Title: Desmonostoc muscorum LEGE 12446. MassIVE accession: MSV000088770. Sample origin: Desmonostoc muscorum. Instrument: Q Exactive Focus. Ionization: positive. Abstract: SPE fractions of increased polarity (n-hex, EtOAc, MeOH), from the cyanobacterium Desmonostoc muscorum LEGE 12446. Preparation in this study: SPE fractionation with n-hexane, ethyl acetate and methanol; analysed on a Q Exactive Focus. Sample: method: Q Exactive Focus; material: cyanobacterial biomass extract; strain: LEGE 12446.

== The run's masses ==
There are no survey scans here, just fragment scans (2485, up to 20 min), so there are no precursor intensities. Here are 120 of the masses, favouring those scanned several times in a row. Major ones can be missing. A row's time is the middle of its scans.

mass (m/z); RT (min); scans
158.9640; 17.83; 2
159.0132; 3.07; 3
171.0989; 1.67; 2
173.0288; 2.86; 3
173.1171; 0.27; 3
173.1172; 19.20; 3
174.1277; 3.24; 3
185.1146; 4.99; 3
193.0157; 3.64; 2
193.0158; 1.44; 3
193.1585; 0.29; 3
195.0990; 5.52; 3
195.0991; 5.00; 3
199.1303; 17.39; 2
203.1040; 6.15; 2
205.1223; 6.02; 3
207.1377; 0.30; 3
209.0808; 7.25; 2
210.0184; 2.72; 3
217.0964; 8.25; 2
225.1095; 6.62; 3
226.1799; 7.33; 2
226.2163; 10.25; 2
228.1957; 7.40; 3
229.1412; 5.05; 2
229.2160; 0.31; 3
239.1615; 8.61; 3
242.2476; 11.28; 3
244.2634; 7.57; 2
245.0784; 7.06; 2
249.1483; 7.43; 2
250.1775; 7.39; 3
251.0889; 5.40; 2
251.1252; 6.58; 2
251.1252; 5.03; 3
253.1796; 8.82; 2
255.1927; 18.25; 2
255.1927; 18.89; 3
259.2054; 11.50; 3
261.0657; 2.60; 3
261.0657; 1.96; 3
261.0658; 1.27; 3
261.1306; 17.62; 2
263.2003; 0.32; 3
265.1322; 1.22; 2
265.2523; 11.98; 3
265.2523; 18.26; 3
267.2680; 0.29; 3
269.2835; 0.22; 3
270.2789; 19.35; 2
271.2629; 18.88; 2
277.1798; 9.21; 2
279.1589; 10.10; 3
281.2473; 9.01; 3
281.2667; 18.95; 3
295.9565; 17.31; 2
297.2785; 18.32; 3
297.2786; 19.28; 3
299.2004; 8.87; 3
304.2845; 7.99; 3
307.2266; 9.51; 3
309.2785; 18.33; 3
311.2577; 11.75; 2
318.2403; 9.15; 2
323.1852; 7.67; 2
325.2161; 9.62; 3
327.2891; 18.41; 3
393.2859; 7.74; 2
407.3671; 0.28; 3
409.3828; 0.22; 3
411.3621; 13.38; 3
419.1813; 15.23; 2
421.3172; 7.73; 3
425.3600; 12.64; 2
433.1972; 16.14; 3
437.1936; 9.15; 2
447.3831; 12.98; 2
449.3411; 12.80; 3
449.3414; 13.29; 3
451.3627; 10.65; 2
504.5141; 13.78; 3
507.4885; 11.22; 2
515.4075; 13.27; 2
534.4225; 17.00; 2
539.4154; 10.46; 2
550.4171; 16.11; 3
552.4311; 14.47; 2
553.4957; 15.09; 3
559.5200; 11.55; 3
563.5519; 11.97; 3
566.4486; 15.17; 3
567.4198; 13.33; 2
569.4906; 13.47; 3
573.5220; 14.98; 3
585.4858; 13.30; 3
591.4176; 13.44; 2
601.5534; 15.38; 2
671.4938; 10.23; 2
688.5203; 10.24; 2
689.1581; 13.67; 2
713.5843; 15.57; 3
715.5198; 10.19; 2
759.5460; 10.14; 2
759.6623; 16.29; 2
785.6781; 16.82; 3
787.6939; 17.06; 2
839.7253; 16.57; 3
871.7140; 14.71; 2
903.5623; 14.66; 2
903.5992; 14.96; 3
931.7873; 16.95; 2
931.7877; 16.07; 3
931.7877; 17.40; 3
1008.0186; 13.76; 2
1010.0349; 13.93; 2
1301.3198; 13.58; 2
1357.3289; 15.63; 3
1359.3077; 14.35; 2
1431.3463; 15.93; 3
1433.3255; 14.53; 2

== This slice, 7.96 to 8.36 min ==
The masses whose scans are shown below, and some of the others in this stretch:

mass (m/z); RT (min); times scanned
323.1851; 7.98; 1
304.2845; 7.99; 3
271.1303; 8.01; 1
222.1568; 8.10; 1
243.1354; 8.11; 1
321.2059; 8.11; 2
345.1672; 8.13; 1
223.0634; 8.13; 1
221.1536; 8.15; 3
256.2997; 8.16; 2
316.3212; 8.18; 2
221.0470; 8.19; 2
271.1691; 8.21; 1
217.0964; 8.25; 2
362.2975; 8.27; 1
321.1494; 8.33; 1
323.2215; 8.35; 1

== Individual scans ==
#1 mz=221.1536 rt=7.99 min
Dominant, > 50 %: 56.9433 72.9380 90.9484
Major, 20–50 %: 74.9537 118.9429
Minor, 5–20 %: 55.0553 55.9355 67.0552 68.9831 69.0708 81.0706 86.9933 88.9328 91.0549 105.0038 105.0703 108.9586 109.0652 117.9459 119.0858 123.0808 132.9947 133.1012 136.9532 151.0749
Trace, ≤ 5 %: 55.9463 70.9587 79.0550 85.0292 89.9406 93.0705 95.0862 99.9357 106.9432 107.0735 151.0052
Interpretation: Best ion formula, uncertain: C14H21O2+. Some main peaks are unassigned, so the spectrum may be mixed.

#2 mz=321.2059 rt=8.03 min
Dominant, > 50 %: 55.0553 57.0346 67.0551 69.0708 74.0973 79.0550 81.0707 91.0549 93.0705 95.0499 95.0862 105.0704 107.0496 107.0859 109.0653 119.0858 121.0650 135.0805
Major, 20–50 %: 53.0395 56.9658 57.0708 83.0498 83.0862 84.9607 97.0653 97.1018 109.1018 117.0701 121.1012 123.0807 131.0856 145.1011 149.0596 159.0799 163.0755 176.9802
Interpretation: C19H29O4+; most likely C19H28O4 as [M+H]+. No structure assigned.
Fragment ions: 53.0395: C4H5+; 55.0553: C4H7+; 57.0346: C3H5O+; 57.0708: C4H9+; 67.0551: C5H7+; 69.0708: C5H9+; 79.0550: C6H7+; 81.0707: C6H9+; 83.0498: C5H7O+; 83.0862: C6H11+; 91.0549: C7H7+; 93.0705: C7H9+; 95.0499: C6H7O+; 95.0862: C7H11+; 97.0653: C6H9O+; 97.1018: C7H13+; 105.0704: C8H9+; 107.0496: C7H7O+; 107.0859: C8H11+; 109.0653: C7H9O+; 109.1018: C8H13+; 117.0701: C9H9+; 119.0858: C9H11+; 121.0650: C8H9O+; 121.1012: C9H13+; 123.0807: C8H11O+; 131.0856: C10H11+; 135.0805: C9H11O+; 145.1011: C11H13+; 149.0596: C9H9O2+; 163.0755: C10H11O2+

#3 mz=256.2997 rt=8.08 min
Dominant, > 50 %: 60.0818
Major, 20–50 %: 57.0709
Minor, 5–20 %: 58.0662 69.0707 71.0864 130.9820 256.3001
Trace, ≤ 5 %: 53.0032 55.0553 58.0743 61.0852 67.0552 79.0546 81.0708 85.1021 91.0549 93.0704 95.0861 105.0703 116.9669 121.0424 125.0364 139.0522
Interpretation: [M]+ of C17H38N: Trimethyltetradecylammonium, CCCCCCCCCCCCCC[N+](C)(C)C, or an isomer much like it. Likely class: Organonitrogen compounds.
Fragment ions: 57.0709: C4H9+; 58.0662: C3H8N+; 60.0818: C3H10N+; 69.0707: C5H9+; 71.0864: C5H11+; 256.3001: C17H38N+ precursor

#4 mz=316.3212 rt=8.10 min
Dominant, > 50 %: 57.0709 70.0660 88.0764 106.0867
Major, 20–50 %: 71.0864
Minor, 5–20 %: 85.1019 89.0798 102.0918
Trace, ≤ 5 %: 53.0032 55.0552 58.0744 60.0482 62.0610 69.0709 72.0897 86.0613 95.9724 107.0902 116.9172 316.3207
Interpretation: Ion formula C19H42NO2+; adduct and structure open.
Fragment ions: 57.0709: C4H9+; 71.0864: C5H11+; 85.1019: C6H13+; 316.3207: C19H42NO2+ precursor

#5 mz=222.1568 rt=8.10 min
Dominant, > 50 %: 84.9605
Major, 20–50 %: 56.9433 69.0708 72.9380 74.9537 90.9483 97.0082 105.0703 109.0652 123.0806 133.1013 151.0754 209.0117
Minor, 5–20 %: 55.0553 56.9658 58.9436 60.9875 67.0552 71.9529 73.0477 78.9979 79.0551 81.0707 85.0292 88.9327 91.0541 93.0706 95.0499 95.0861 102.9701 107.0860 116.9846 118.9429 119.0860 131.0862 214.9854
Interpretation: Low-mass fragments fit 95.0861 C7H11+, 81.0707 C6H9+, 69.0708 C5H9+. Formula: undetermined. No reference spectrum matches.

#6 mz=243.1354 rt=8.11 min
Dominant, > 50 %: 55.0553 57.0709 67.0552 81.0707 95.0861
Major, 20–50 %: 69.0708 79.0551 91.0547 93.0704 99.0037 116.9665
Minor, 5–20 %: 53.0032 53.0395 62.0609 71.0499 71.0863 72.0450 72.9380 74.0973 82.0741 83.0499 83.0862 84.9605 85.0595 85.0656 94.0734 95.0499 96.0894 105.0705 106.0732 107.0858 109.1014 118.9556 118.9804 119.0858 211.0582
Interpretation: Low-mass fragments fit 119.0858 C9H11+, 109.1014 C8H13+, 107.0858 C8H11+, 105.0705 C8H9+, 95.0861 C7H11+, 95.0499 C6H7O+, 93.0704 C7H9+, 91.0547 C7H7+, 85.0656 C5H9O+, 83.0862 C6H11+, 83.0499 C5H7O+, 81.0707 C6H9+, 79.0551 C6H7+, 74.0973 C4H12N+, 72.0450 C3H6NO+, 71.0863 C5H11+, 71.0499 C4H7O+, 69.0708 C5H9+, 67.0552 C5H7+, 62.0609 C2H8NO+. Formula: undetermined. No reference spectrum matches.

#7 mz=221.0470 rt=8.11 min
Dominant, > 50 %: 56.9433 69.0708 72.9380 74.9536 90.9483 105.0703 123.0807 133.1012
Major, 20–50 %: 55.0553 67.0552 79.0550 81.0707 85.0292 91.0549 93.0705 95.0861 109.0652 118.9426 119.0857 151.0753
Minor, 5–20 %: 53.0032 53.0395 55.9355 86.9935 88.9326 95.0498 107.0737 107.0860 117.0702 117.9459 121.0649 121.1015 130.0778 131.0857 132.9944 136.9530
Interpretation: Likely inorganic or metal-containing ion. This scan alone may not settle the call.

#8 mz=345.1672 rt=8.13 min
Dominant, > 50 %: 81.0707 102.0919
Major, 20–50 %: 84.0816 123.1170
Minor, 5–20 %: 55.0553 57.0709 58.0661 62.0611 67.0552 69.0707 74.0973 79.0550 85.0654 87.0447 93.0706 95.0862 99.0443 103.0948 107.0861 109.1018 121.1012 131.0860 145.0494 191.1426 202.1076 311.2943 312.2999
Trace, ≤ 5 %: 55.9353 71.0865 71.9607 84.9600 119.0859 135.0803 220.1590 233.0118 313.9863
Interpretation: Low-mass fragments fit 131.0860 C10H11+, 123.1170 C9H15+, 121.1012 C9H13+, 109.1018 C8H13+, 107.0861 C8H11+, 102.0919 C5H12NO+, 99.0443 C5H7O2+, 95.0862 C7H11+, 93.0706 C7H9+, 87.0447 C4H7O2+, 85.0654 C5H9O+, 84.0816 C5H10N+, 81.0707 C6H9+, 79.0550 C6H7+, 74.0973 C4H12N+, 69.0707 C5H9+, 67.0552 C5H7+. Formula: undetermined. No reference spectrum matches.

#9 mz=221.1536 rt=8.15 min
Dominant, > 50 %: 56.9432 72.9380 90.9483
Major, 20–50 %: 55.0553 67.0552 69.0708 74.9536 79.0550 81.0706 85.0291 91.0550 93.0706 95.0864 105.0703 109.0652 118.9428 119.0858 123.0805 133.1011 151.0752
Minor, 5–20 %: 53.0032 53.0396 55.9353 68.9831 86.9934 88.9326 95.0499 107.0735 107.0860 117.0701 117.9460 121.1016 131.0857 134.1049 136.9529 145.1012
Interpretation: Best ion formula, uncertain: C14H21O2+.
Fragment ions: 53.0032: C3HO+; 53.0396: C4H5+; 55.0553: C4H7+; 67.0552: C5H7+; 69.0708: C5H9+; 79.0550: C6H7+; 81.0706: C6H9+; 85.0291: C4H5O2+; 91.0550: C7H7+; 93.0706: C7H9+; 95.0499: C6H7O+; 95.0864: C7H11+; 105.0703: C8H9+; 107.0860: C8H11+; 109.0652: C7H9O+; 117.0701: C9H9+; 119.0858: C9H11+; 121.1016: C9H13+; 123.0805: C8H11O+ loss of C6H10O; 131.0857: C10H11+ loss of C4H10O2; 133.1011: C10H13+ loss of C4H8O2; 145.1012: C11H13+ loss of C3H8O2; 151.0752: C9H11O2+ loss of C5H10

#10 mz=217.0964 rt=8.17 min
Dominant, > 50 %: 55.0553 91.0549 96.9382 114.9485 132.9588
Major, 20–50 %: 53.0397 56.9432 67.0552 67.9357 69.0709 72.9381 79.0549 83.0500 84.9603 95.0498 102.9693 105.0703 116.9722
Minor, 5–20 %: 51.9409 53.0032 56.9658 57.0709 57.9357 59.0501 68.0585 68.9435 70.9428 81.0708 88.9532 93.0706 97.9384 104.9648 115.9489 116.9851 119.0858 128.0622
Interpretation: Low-mass fragments fit 119.0858 C9H11+, 105.0703 C8H9+, 95.0498 C6H7O+, 93.0706 C7H9+, 91.0549 C7H7+, 83.0500 C5H7O+, 81.0708 C6H9+, 79.0549 C6H7+. Formula: undetermined. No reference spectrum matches.

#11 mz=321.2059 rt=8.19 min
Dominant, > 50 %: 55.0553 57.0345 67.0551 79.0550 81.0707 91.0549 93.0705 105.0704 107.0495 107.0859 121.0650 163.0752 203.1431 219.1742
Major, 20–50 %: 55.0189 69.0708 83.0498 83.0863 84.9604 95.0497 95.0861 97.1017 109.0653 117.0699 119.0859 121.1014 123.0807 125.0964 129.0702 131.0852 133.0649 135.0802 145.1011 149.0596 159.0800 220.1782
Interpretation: Ion formula C19H29O4+; adduct and structure open.
Fragment ions: 55.0189: C3H3O+; 55.0553: C4H7+; 57.0345: C3H5O+; 67.0551: C5H7+; 69.0708: C5H9+; 79.0550: C6H7+; 81.0707: C6H9+; 83.0498: C5H7O+; 83.0863: C6H11+; 91.0549: C7H7+; 93.0705: C7H9+; 95.0497: C6H7O+; 95.0861: C7H11+; 97.1017: C7H13+; 105.0704: C8H9+; 107.0495: C7H7O+; 107.0859: C8H11+; 109.0653: C7H9O+; 117.0699: C9H9+; 119.0859: C9H11+; 121.0650: C8H9O+; 121.1014: C9H13+; 123.0807: C8H11O+; 125.0964: C8H13O+; 129.0702: C10H9+; 133.0649: C9H9O+; 145.1011: C11H13+; 149.0596: C9H9O2+

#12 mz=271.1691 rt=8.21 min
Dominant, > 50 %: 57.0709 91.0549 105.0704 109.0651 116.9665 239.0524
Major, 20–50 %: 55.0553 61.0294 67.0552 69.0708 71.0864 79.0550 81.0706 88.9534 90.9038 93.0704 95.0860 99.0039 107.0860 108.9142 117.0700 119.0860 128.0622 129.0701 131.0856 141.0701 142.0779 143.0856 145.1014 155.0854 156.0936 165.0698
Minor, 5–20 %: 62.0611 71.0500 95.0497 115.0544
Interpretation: Ion formula C18H23O2+; adduct and structure open.
Fragment ions: 55.0553: C4H7+; 57.0709: C4H9+; 61.0294: C2H5O2+; 67.0552: C5H7+; 69.0708: C5H9+; 71.0500: C4H7O+; 71.0864: C5H11+; 79.0550: C6H7+; 81.0706: C6H9+; 91.0549: C7H7+; 93.0704: C7H9+; 95.0497: C6H7O+; 95.0860: C7H11+; 105.0704: C8H9+; 107.0860: C8H11+; 109.0651: C7H9O+; 115.0544: C9H7+; 117.0700: C9H9+; 119.0860: C9H11+; 128.0622: C10H8+•; 129.0701: C10H9+; 131.0856: C10H11+; 141.0701: C11H9+; 142.0779: C11H10+•; 143.0856: C11H11+; 145.1014: C11H13+; 155.0854: C12H11+; 156.0936: C12H12+•

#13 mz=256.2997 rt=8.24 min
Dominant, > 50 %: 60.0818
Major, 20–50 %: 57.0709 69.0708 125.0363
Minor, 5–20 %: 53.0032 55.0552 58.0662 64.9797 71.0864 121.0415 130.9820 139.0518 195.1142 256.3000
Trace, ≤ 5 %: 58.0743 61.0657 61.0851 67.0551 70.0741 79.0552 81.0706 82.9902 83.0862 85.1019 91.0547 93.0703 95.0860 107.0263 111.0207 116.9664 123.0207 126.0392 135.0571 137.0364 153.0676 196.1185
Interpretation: Ion formula C17H38N+; adduct and structure open.
Fragment ions: 55.0552: C4H7+; 57.0709: C4H9+; 69.0708: C5H9+; 71.0864: C5H11+; 256.3000: C17H38N+ precursor

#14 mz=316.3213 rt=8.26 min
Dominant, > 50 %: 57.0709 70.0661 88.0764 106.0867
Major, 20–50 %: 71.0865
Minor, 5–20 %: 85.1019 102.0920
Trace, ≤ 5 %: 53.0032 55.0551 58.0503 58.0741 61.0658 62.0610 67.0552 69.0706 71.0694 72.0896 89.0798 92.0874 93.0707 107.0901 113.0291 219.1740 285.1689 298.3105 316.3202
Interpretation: Ion formula C19H42NO2+; adduct and structure open.
Fragment ions: 57.0709: C4H9+; 71.0865: C5H11+; 85.1019: C6H13+; 316.3202: C19H42NO2+ precursor

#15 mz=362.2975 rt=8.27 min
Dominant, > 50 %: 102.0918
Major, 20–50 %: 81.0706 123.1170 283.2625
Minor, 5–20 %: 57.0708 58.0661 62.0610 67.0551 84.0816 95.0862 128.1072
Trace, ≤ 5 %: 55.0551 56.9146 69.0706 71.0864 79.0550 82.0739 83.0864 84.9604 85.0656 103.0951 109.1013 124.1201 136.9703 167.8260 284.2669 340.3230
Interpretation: Low-mass fragments fit 123.1170 C9H15+, 102.0918 C5H12NO+, 95.0862 C7H11+, 84.0816 C5H10N+, 81.0706 C6H9+, 67.0551 C5H7+. Formula: undetermined. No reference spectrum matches.

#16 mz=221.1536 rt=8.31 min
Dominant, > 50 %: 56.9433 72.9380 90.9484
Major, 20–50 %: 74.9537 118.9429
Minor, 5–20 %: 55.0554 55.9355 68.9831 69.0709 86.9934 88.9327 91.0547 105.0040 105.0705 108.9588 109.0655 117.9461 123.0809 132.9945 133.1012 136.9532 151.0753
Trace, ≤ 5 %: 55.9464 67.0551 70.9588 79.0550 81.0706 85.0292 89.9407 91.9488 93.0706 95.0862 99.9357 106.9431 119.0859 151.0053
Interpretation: Best ion formula, uncertain: C14H21O2+. Some main peaks are unassigned, so the spectrum may be mixed.

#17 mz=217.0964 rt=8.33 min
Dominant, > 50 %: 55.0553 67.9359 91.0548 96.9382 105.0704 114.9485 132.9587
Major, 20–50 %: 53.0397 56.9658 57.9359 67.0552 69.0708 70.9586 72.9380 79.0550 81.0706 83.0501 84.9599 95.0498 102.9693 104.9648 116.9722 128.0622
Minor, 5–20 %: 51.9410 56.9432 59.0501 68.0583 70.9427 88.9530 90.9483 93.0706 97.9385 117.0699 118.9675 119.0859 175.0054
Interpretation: Low-mass fragments fit 119.0859 C9H11+, 117.0699 C9H9+, 105.0704 C8H9+, 95.0498 C6H7O+, 93.0706 C7H9+, 91.0548 C7H7+, 83.0501 C5H7O+, 81.0706 C6H9+, 79.0550 C6H7+, 69.0708 C5H9+. Formula: undetermined. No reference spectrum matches.

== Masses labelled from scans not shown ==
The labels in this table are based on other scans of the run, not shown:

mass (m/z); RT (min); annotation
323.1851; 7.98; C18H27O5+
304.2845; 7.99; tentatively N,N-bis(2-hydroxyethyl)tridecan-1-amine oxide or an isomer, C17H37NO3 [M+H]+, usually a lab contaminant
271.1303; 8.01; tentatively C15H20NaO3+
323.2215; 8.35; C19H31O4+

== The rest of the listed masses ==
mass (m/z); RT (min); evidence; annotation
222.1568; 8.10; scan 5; not assigned
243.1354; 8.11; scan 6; not assigned
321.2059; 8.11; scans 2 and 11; probably C19H28O4 [M+H]+
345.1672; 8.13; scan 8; not assigned
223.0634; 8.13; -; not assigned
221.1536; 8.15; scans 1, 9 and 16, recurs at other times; tentatively C14H21O2+ (the spectrum may be mixed) (perhaps background, or a peak's tail)
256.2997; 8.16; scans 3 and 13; Trimethyltetradecylammonium or an isomer, C17H38N [M]+, usually a lab contaminant
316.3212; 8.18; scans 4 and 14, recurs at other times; C19H42NO2+ (perhaps background, or a peak's tail)
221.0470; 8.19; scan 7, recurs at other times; probably an inorganic or metal-containing ion (perhaps background, or a peak's tail)
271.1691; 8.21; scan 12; C18H23O2+
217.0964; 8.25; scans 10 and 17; not assigned
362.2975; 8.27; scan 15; not assigned
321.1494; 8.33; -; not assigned